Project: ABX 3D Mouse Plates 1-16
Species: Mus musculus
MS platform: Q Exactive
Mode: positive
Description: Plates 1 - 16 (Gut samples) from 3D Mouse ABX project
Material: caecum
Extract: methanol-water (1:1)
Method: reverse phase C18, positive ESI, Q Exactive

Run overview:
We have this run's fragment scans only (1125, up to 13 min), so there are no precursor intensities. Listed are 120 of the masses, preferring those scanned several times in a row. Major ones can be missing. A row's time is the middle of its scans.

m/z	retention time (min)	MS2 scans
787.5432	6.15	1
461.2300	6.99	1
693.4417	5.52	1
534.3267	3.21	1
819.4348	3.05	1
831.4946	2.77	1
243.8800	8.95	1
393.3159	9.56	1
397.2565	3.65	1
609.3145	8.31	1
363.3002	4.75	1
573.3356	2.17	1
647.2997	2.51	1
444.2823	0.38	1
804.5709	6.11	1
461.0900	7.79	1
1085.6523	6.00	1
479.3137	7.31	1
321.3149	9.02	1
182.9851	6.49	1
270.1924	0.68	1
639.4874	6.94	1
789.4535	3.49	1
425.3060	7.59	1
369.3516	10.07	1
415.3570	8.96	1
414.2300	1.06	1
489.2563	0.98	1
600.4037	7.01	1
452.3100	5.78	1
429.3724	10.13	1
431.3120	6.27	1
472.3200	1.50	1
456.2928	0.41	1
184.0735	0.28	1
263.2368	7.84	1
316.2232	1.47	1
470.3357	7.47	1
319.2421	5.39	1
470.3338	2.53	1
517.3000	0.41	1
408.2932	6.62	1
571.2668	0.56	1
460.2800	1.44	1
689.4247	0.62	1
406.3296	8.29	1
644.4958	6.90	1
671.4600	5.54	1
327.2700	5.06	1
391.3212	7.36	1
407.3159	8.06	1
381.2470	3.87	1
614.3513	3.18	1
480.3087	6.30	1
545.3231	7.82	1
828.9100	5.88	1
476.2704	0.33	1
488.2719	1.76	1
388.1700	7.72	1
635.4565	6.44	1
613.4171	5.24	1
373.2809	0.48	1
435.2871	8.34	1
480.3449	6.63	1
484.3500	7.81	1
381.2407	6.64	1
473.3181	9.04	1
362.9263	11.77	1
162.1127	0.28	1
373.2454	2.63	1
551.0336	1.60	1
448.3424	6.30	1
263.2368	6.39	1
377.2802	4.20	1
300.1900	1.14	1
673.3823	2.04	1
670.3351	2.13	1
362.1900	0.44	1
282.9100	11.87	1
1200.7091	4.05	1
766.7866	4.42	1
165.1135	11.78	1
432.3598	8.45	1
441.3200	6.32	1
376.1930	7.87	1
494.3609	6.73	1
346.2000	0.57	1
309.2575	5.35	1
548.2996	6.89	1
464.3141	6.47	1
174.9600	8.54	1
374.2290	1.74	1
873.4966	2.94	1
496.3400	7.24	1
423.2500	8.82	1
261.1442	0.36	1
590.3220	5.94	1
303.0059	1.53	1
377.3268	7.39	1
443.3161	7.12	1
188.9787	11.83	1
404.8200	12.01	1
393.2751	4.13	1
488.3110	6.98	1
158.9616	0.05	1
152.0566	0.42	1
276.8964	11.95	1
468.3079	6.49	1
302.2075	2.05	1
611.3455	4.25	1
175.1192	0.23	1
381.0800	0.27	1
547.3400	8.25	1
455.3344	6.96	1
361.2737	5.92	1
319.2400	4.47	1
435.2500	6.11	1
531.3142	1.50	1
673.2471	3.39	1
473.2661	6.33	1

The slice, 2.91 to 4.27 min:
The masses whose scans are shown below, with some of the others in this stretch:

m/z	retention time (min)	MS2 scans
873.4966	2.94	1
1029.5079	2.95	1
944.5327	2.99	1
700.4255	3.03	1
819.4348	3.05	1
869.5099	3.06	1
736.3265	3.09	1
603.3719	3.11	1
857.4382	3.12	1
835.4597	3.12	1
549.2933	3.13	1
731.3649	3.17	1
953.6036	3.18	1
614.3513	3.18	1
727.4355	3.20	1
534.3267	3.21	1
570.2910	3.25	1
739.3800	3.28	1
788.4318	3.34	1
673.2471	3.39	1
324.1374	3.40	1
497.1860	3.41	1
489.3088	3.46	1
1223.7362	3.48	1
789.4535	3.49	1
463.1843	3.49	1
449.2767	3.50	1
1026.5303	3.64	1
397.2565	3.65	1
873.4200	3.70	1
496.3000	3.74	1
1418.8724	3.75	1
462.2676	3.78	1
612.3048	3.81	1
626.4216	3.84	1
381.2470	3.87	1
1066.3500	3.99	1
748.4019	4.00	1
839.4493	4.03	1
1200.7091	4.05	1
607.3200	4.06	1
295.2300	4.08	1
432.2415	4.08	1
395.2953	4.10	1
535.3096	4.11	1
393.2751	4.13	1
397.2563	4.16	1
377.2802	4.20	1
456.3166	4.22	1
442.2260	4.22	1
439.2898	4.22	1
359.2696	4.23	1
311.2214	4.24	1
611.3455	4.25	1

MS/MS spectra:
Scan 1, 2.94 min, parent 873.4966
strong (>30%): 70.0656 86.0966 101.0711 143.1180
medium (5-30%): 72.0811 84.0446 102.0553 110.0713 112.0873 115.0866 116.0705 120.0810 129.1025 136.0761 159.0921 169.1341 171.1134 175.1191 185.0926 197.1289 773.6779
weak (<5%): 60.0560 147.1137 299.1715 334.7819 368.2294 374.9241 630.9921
Fragments with one fitting formula: 171.1134 C8H15N2O2+, 169.1341 C9H17N2O+, 159.0921 C10H11N2+, 143.1180 C7H15N2O+, 136.0761 C8H10NO+, 129.1025 C6H13N2O+, 120.0810 C8H10N+, 116.0705 C5H10NO2+, 115.0866 C5H11N2O+, 112.0873 C5H10N3+, 110.0713 C5H8N3+, 102.0553 C4H8NO2+, 101.0711 C4H9N2O+, 86.0966 C5H12N+, 84.0446 C4H6NO+, 72.0811 C4H10N+, 70.0656 C4H8N+. Commonly read as 136.0761 (tyrosine immonium), 120.0810 (phenylalanine immonium), 86.0966 (leucine or isoleucine immonium), though other structures fit.

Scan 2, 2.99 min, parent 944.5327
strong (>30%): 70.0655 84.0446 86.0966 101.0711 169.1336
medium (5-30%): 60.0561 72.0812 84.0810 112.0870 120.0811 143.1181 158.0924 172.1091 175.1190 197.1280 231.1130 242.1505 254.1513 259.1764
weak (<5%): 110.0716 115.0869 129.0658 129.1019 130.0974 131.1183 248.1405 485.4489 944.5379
Best ion formula, uncertain: C43H70N13O11+. Estimated probability 0.69.
Annotated peaks:
- 944.5379 precursor
- 259.1764 C11H23N4O3+
- 242.1505 C11H20N3O3+
- 231.1130 C13H15N2O2+
- 197.1280 C10H17N2O2+
- 175.1190 C6H15N4O2+
- 172.1091 C7H14N3O2+
- 169.1336 C9H17N2O+
- 158.0924 C6H12N3O2+
- 143.1181 C7H15N2O+
- 131.1183 C6H15N2O+
- 129.0658 C5H9N2O2+
- 120.0811 C8H10N+
- 115.0869 C5H11N2O+
- 112.0870 C5H10N3+
- 110.0716 C5H8N3+
- 101.0711 C4H9N2O+
- 86.0966 C5H12N+
- 84.0810 C5H10N+
- 84.0446 C4H6NO+
- 72.0812 C4H10N+
- 70.0655 C4H8N+

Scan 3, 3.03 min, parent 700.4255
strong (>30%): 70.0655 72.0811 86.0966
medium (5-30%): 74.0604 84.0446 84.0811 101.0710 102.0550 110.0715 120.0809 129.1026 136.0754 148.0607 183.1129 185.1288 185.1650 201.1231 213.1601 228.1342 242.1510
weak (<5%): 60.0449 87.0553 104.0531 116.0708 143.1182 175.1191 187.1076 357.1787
The ion is C32H58N7O10+. A better scan would help confirm this. Estimated probability 0.90.
Annotated peaks:
- 242.1510 C11H20N3O3+
- 228.1342 C10H18N3O3+
- 213.1601 C11H21N2O2+
- 201.1231 C9H17N2O3+
- 185.1650 C10H21N2O+
- 185.1288 C9H17N2O2+
- 183.1129 C9H15N2O2+
- 148.0607 C5H10NO4+
- 136.0754 C8H10NO+
- 129.1026 C6H13N2O+
- 120.0809 C8H10N+
- 110.0715 C5H8N3+
- 102.0550 C4H8NO2+
- 101.0710 C4H9N2O+
- 86.0966 C5H12N+
- 84.0811 C5H10N+
- 84.0446 C4H6NO+
- 74.0604 C3H8NO+
- 72.0811 C4H10N+
- 70.0655 C4H8N+

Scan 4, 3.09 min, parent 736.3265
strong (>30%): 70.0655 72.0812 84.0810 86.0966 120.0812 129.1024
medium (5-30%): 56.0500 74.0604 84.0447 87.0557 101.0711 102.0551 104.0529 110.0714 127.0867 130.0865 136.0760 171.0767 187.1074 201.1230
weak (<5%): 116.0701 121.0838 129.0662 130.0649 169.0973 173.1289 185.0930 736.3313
Likely formula C34H47N7O10 ([M+Na]+, ion C34H47N7NaO10+). This ion alone may not settle the call. Estimated probability 0.90.
Annotated peaks:
- 736.3313 precursor
- 201.1230 C9H17N2O3+
- 187.1074 C8H15N2O3+
- 173.1289 C8H17N2O2+
- 171.0767 C7H11N2O3+
- 136.0760 C8H10NO+
- 130.0865 C6H12NO2+
- 129.1024 C6H13N2O+
- 127.0867 C6H11N2O+
- 120.0812 C8H10N+
- 110.0714 C5H8N3+
- 102.0551 C4H8NO2+
- 101.0711 C4H9N2O+
- 87.0557 C3H7N2O+
- 86.0966 C5H12N+
- 84.0810 C5H10N+
- 84.0447 C4H6NO+
- 74.0604 C3H8NO+
- 72.0812 C4H10N+
- 70.0655 C4H8N+
- 56.0500 C3H6N+

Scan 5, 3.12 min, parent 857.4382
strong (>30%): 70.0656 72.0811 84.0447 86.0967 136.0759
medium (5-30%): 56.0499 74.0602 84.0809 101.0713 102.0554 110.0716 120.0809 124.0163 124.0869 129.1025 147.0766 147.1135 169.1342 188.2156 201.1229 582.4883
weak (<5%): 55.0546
Fragments with one fitting formula: 169.1342 C9H17N2O+, 147.1135 C6H15N2O2+, 147.0766 C5H11N2O3+, 136.0759 C8H10NO+, 129.1025 C6H13N2O+, 124.0869 C6H10N3+, 120.0809 C8H10N+, 110.0716 C5H8N3+, 102.0554 C4H8NO2+, 101.0713 C4H9N2O+, 86.0967 C5H12N+, 84.0809 C5H10N+, 84.0447 C4H6NO+, 74.0602 C3H8NO+, 72.0811 C4H10N+, 70.0656 C4H8N+, 56.0499 C3H6N+. Commonly read as 136.0759 (tyrosine immonium), 120.0809 (phenylalanine immonium), 110.0716 (histidine immonium), though other structures fit.

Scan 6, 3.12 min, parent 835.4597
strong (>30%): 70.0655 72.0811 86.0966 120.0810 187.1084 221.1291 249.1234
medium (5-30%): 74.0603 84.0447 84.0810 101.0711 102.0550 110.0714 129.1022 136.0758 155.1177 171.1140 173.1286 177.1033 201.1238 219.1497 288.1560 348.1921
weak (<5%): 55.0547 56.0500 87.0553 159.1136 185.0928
Fragments with one fitting formula: 173.1286 C8H17N2O2+, 136.0758 C8H10NO+, 129.1022 C6H13N2O+, 120.0810 C8H10N+, 110.0714 C5H8N3+, 102.0550 C4H8NO2+, 101.0711 C4H9N2O+, 86.0966 C5H12N+, 84.0810 C5H10N+, 84.0447 C4H6NO+, 74.0603 C3H8NO+, 72.0811 C4H10N+, 70.0655 C4H8N+. Commonly read as 136.0758 (tyrosine immonium), 120.0810 (phenylalanine immonium), 110.0714 (histidine immonium), though other structures fit.

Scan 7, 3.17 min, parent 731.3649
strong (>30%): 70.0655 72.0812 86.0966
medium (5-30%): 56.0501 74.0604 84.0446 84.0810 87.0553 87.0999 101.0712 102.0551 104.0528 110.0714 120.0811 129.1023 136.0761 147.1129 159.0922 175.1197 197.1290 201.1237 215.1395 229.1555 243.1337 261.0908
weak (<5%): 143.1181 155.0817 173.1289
Candidate ion formulas, none certain: C41H55N4O4S2+ 0.15. Fragments with one fitting formula: 159.0922 C10H11N2+, 147.1129 C6H15N2O2+, 136.0761 C8H10NO+, 129.1023 C6H13N2O+, 120.0811 C8H10N+, 110.0714 C5H8N3+, 102.0551 C4H8NO2+, 101.0712 C4H9N2O+, 87.0553 C3H7N2O+, 86.0966 C5H12N+, 84.0810 C5H10N+, 84.0446 C4H6NO+, 74.0604 C3H8NO+, 72.0812 C4H10N+, 70.0655 C4H8N+, 56.0501 C3H6N+. Commonly read as 136.0761 (tyrosine immonium), 120.0811 (phenylalanine immonium), 110.0714 (histidine immonium), though other structures fit.

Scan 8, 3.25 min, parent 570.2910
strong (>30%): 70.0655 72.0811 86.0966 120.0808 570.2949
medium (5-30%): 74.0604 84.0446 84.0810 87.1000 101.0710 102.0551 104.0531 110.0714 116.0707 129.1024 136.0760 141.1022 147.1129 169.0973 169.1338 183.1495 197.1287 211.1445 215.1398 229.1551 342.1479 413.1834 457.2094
Fragments with one fitting formula: 169.1338 C9H17N2O+, 169.0973 C8H13N2O2+, 147.1129 C6H15N2O2+, 141.1022 C7H13N2O+, 136.0760 C8H10NO+, 129.1024 C6H13N2O+, 120.0808 C8H10N+, 116.0707 C5H10NO2+, 110.0714 C5H8N3+, 102.0551 C4H8NO2+, 101.0710 C4H9N2O+, 86.0966 C5H12N+, 84.0810 C5H10N+, 84.0446 C4H6NO+, 74.0604 C3H8NO+, 72.0811 C4H10N+, 70.0655 C4H8N+. Commonly read as 136.0760 (tyrosine immonium), 120.0808 (phenylalanine immonium), 110.0714 (histidine immonium), though other structures fit.

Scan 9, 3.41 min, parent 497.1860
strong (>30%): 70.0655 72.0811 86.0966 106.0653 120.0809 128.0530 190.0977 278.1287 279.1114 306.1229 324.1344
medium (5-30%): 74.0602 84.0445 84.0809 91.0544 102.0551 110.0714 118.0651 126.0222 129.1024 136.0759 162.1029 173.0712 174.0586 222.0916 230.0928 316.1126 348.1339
Best ion formula, uncertain: C25H29N4O5S+. This ion alone may not settle the call. Estimated probability 0.85.
Annotated peaks:
- 348.1339 C20H18N3O3+ loss of C5H11NO2S
- 324.1344 C18H18N3O3+ loss of C7H11NO2S
- 306.1229 C18H16N3O2+ loss of C7H13NO3S
- 279.1114 C9H19N4O4S+
- 278.1287 C17H16N3O+
- 230.0928 C12H12N3O2+
- 190.0977 C10H12N3O+
- 174.0586 C7H12NO2S+
- 173.0712 C10H9N2O+
- 162.1029 C9H12N3+
- 136.0759 C8H10NO+
- 129.1024 C6H13N2O+
- 128.0530 C6H10NS+
- 126.0222 C2H8NO3S+
- 120.0809 C8H10N+
- 118.0651 C8H8N+
- 110.0714 C5H8N3+
- 106.0653 C7H8N+
- 102.0551 C4H8NO2+
- 91.0544 C7H7+
- 86.0966 C5H12N+
- 84.0809 C5H10N+
- 84.0445 C4H6NO+
- 74.0602 C3H8NO+
- 72.0811 C4H10N+
- 70.0655 C4H8N+

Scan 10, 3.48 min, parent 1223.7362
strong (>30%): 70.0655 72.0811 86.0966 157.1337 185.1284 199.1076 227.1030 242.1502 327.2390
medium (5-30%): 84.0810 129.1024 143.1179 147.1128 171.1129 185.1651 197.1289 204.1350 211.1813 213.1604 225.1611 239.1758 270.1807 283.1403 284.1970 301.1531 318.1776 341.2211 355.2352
Fragments with one fitting formula: 171.1129 C8H15N2O2+, 157.1337 C8H17N2O+, 147.1128 C6H15N2O2+, 143.1179 C7H15N2O+, 129.1024 C6H13N2O+, 86.0966 C5H12N+, 84.0810 C5H10N+, 72.0811 C4H10N+, 70.0655 C4H8N+. Commonly read as 86.0966 (leucine or isoleucine immonium), 70.0655 (proline immonium), though other structures fit.

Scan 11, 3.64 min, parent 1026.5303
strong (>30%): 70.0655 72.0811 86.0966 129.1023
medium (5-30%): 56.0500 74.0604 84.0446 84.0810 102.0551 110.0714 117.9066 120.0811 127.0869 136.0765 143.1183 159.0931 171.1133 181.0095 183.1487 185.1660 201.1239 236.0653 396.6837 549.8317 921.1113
Fragments with one fitting formula: 171.1133 C8H15N2O2+, 143.1183 C7H15N2O+, 136.0765 C8H10NO+, 129.1023 C6H13N2O+, 127.0869 C6H11N2O+, 120.0811 C8H10N+, 110.0714 C5H8N3+, 102.0551 C4H8NO2+, 86.0966 C5H12N+, 84.0810 C5H10N+, 84.0446 C4H6NO+, 74.0604 C3H8NO+, 72.0811 C4H10N+, 70.0655 C4H8N+, 56.0500 C3H6N+. Commonly read as 120.0811 (phenylalanine immonium), 110.0714 (histidine immonium), 86.0966 (leucine or isoleucine immonium), though other structures fit.

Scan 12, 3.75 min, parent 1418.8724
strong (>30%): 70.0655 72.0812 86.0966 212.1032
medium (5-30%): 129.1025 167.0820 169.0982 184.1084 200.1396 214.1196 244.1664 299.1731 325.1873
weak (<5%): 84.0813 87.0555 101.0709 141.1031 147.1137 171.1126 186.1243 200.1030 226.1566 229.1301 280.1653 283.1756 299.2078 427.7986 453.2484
Fragments with one fitting formula: 167.0820 C8H11N2O2+, 129.1025 C6H13N2O+, 86.0966 C5H12N+, 72.0812 C4H10N+, 70.0655 C4H8N+. Commonly read as 86.0966 (leucine or isoleucine immonium), 70.0655 (proline immonium), though other structures fit.

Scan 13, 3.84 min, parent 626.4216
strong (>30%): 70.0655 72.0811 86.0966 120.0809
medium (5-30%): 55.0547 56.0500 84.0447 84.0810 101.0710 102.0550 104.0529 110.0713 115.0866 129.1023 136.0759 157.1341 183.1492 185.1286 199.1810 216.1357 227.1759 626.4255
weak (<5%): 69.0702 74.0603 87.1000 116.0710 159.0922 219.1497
The ion is C30H56N7O7+. A better scan would help confirm this. Estimated probability 0.94.
Annotated peaks:
- 626.4255 precursor
- 227.1759 C12H23N2O2+
- 199.1810 C11H23N2O+
- 185.1286 C9H17N2O2+
- 183.1492 C10H19N2O+
- 157.1341 C8H17N2O+
- 136.0759 C8H10NO+
- 129.1023 C6H13N2O+
- 120.0809 C8H10N+
- 115.0866 C5H11N2O+
- 110.0713 C5H8N3+
- 102.0550 C4H8NO2+
- 101.0710 C4H9N2O+
- 86.0966 C5H12N+
- 84.0810 C5H10N+
- 84.0447 C4H6NO+
- 72.0811 C4H10N+
- 70.0655 C4H8N+
- 56.0500 C3H6N+
- 55.0547 C4H7+

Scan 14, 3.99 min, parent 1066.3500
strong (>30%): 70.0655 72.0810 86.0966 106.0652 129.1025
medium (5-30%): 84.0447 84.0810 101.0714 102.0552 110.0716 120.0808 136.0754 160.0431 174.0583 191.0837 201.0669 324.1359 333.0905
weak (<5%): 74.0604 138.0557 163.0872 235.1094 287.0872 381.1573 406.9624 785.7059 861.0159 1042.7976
Fragments with one fitting formula: 129.1025 C6H13N2O+, 120.0808 C8H10N+, 110.0716 C5H8N3+, 106.0652 C7H8N+, 102.0552 C4H8NO2+, 101.0714 C4H9N2O+, 86.0966 C5H12N+, 84.0810 C5H10N+, 84.0447 C4H6NO+, 72.0810 C4H10N+, 70.0655 C4H8N+. Commonly read as 120.0808 (phenylalanine immonium), 110.0716 (histidine immonium), 86.0966 (leucine or isoleucine immonium), though other structures fit.

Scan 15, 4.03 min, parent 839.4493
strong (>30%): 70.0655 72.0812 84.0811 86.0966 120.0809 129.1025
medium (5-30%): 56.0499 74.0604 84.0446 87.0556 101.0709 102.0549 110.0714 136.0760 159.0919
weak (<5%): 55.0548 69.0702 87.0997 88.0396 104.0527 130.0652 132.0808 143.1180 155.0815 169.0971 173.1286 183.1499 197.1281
Fragments with one fitting formula: 159.0919 C10H11N2+, 136.0760 C8H10NO+, 129.1025 C6H13N2O+, 120.0809 C8H10N+, 110.0714 C5H8N3+, 102.0549 C4H8NO2+, 101.0709 C4H9N2O+, 87.0556 C3H7N2O+, 86.0966 C5H12N+, 84.0811 C5H10N+, 84.0446 C4H6NO+, 74.0604 C3H8NO+, 72.0812 C4H10N+, 70.0655 C4H8N+, 56.0499 C3H6N+. Commonly read as 136.0760 (tyrosine immonium), 120.0809 (phenylalanine immonium), 110.0714 (histidine immonium), though other structures fit.

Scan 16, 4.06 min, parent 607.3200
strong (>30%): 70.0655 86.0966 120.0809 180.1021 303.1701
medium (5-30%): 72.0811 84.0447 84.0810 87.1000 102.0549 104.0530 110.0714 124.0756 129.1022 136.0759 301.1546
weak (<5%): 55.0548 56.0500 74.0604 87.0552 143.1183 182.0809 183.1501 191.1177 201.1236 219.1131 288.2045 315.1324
Fragments with one fitting formula: 136.0759 C8H10NO+, 129.1022 C6H13N2O+, 120.0809 C8H10N+, 110.0714 C5H8N3+, 102.0549 C4H8NO2+, 86.0966 C5H12N+, 84.0810 C5H10N+, 84.0447 C4H6NO+, 72.0811 C4H10N+, 70.0655 C4H8N+. Commonly read as 136.0759 (tyrosine immonium), 120.0809 (phenylalanine immonium), 86.0966 (leucine or isoleucine immonium), though other structures fit.

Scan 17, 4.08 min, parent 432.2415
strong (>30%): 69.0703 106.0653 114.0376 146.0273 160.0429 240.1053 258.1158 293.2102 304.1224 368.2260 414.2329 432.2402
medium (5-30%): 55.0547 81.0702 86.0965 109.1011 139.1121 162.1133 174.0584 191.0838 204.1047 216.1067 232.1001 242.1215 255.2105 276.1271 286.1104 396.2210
Likely formula C21H37NO6S ([M+H]+, ion C21H38NO6S+). Estimated probability 0.74.
Annotated peaks:
- 432.2402 precursor
- 414.2329 C21H36NO5S+ loss of H2O
- 396.2210 C21H34NO4S+ loss of 2 H2O
- 368.2260 C20H34NO3S+ loss of CH2O2 + H2O
- 304.1224 C13H22NO5S+ loss of C8H16O
- 286.1104 C13H20NO4S+ loss of C8H18O2
- 276.1271 C12H22NO4S+ loss of C9H16O2
- 258.1158 C12H20NO3S+ loss of C9H18O3
- 255.2105 C19H27+
- 242.1215 C12H20NO2S+ loss of C9H18O4
- 240.1053 C12H18NO2S+ loss of C9H20O4
- 232.1001 C10H18NO3S+
- 204.1047 C9H18NO2S+
- 174.0584 C7H12NO2S+
- 162.1133 C7H16NO3+
- 160.0429 C6H10NO2S+
- 146.0273 C5H8NO2S+
- 139.1121 C9H15O+
- 114.0376 C5H8NS+
- 109.1011 C8H13+
- 106.0653 C7H8N+
- 86.0965 C5H12N+
- 81.0702 C6H9+
- 69.0703 C5H9+
- 55.0547 C4H7+

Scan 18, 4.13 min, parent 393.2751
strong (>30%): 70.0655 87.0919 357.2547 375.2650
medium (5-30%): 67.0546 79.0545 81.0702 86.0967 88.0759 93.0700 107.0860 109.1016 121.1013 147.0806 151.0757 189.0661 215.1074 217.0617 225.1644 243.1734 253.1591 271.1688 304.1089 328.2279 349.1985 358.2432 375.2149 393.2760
Likely formula C22H36N2O4 ([M+H]+, ion C22H37N2O4+). Estimated probability 0.84.
Annotated peaks:
- 393.2760 precursor
- 375.2650 C22H35N2O3+ loss of H2O
- 357.2547 C22H33N2O2+ loss of 2 H2O
- 328.2279 C21H30NO2+
- 215.1074 C14H15O2+
- 189.0661 C10H9N2O2+
- 151.0757 C9H11O2+
- 147.0806 C10H11O+
- 121.1013 C9H13+
- 109.1016 C8H13+
- 107.0860 C8H11+
- 93.0700 C7H9+
- 88.0759 C4H10NO+
- 87.0919 C4H11N2+
- 86.0967 C5H12N+
- 81.0702 C6H9+
- 79.0545 C6H7+
- 70.0655 C4H8N+
- 67.0546 C5H7+

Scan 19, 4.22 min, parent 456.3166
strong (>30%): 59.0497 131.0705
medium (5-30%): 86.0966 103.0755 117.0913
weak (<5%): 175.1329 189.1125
Likely formula C21H42O9 ([M+NH4]+, ion C21H46NO9+). Estimated probability 0.99. Likely class: Organooxygen compounds.
Candidates for C21H42O9 [M+NH4]+, with the chance of each:
- CC(O)COC(C)COC(C)COC(C)COC(C)COC(C)COC(C)C(=O)O (in silico) 15%
- CC(O)COC(C)COC(C)COC(C)COC(C)COC(C)COCCC(=O)O 5%
- none of these 80%
Annotated peaks:
- 131.0705 C6H11O3+
- 117.0913 C6H13O2+
- 103.0755 C5H11O2+
- 59.0497 C3H7O+

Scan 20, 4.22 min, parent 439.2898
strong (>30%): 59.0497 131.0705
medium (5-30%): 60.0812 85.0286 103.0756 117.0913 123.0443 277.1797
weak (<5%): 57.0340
Comes out with scan 19, and the two masses fit one molecule, C21H42O9, as [M+NH4]+ there and [M+H]+ here. So this ion is probably C21H43O9+.
Candidates for C21H42O9 [M+H]+, with the chance of each:
- CC(O)COC(C)COC(C)COC(C)COC(C)COC(C)COC(C)C(=O)O (in silico) 17%
- CC(O)COC(C)COC(C)COC(C)COC(C)COC(C)COCCC(=O)O 8%
- none of these 75%
Annotated peaks:
- 131.0705 C6H11O3+
- 123.0443 C7H7O2+
- 117.0913 C6H13O2+
- 103.0756 C5H11O2+
- 85.0286 C4H5O2+
- 59.0497 C3H7O+

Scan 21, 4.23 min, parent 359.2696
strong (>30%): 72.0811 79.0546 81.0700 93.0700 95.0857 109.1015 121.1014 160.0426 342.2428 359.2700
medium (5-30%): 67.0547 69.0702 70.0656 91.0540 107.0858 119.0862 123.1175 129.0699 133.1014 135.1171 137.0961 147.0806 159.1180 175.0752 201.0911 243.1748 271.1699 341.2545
Best ion formula, uncertain: C22H35N2O2+. Estimated probability 0.76.
Annotated peaks:
- 359.2700 precursor
- 342.2428 C22H32NO2+ loss of NH3
- 271.1699 C18H23O2+ loss of C4H12N2
- 243.1748 C17H23O+ loss of C5H12N2O
- 201.0911 C13H13O2+ loss of C9H22N2
- 175.0752 C11H11O2+ loss of C11H24N2
- 159.1180 C12H15+
- 147.0806 C10H11O+
- 137.0961 C9H13O+
- 135.1171 C10H15+
- 133.1014 C10H13+
- 129.0699 C10H9+
- 123.1175 C9H15+
- 121.1014 C9H13+
- 119.0862 C9H11+
- 109.1015 C8H13+
- 107.0858 C8H11+
- 95.0857 C7H11+
- 93.0700 C7H9+
- 91.0540 C7H7+
- 81.0700 C6H9+
- 79.0546 C6H7+
- 72.0811 C4H10N+
- 70.0656 C4H8N+
- 69.0702 C5H9+
- 67.0547 C5H7+

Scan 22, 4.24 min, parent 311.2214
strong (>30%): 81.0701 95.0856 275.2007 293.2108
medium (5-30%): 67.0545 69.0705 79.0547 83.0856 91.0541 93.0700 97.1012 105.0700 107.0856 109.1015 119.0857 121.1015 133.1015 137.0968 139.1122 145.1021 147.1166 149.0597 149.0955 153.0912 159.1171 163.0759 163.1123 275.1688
The ion is C18H31O4+. Estimated probability 1.00.
Annotated peaks:
- 293.2108 C18H29O3+ loss of H2O
- 275.2007 C18H27O2+ loss of 2 H2O
- 163.1123 C11H15O+ loss of C7H16O3
- 163.0759 C10H11O2+
- 159.1171 C12H15+
- 153.0912 C9H13O2+ loss of C9H18O2
- 149.0955 C10H13O+ loss of C8H18O3
- 149.0597 C9H9O2+
- 147.1166 C11H15+ loss of C7H16O4
- 145.1021 C11H13+
- 139.1122 C9H15O+ loss of C9H16O3
- 137.0968 C9H13O+ loss of C9H18O3
- 133.1015 C10H13+ loss of C8H18O4
- 121.1015 C9H13+ loss of C9H18O4
- 119.0857 C9H11+ loss of C9H20O4
- 109.1015 C8H13+
- 107.0856 C8H11+
- 105.0700 C8H9+
- 97.1012 C7H13+
- 95.0856 C7H11+
- 93.0700 C7H9+
- 91.0541 C7H7+
- 83.0856 C6H11+
- 81.0701 C6H9+
- 79.0547 C6H7+
- 69.0705 C5H9+
- 67.0545 C5H7+

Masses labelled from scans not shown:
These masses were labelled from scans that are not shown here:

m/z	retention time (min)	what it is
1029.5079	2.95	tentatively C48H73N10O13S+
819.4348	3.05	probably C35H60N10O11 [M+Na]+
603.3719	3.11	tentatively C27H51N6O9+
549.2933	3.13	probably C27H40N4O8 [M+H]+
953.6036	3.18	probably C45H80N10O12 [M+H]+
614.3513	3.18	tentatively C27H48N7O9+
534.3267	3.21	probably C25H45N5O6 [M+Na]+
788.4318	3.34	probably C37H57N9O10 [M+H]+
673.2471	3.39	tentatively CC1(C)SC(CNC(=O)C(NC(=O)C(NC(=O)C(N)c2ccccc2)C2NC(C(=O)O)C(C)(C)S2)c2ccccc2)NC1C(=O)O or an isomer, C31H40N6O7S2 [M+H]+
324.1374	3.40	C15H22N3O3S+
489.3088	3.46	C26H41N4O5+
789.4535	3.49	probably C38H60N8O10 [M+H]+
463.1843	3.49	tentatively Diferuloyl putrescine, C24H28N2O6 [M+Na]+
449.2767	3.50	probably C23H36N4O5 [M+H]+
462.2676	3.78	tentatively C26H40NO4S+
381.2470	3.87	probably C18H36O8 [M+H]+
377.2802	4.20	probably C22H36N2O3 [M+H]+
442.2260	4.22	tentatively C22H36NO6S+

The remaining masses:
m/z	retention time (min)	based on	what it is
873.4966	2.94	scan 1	unknown
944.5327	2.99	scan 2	tentatively C43H70N13O11+
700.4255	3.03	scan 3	probably C32H58N7O10+
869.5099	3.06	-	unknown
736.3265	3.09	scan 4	probably C34H47N7O10 [M+Na]+
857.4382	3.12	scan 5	unknown
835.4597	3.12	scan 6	unknown
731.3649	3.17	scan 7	unknown
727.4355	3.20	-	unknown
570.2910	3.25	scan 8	unknown
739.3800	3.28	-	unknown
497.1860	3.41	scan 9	tentatively C25H29N4O5S+
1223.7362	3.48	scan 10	unknown
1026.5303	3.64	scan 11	unknown
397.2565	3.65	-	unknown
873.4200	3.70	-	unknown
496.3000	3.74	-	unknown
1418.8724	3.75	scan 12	unknown
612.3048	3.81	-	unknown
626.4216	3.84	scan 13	probably C30H56N7O7+
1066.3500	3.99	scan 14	unknown
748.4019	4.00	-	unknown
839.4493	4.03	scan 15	unknown
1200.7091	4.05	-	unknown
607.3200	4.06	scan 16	unknown
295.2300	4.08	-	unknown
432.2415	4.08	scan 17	probably C21H37NO6S [M+H]+
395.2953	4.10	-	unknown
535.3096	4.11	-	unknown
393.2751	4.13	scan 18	probably C22H36N2O4 [M+H]+
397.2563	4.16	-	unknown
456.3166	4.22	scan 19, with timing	probably [M+NH4]+ of the molecule that gives 439.2898 (C21H42O9)
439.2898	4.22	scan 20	probably C21H42O9 [M+H]+
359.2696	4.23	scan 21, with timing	probably [M+H-H2O]+ of the molecule that gives 377.2802 (C22H36N2O3)
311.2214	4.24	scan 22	C18H31O4+
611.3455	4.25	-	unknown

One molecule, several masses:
- At 4.20 min, 2 masses probably come from one molecule, C22H36N2O3: 377.2802 [M+H]+ and 359.2696 [M+H-H2O]+.
- At 4.22 min, 2 masses probably come from one molecule, C21H42O9: 439.2898 [M+H]+ and 456.3166 [M+NH4]+.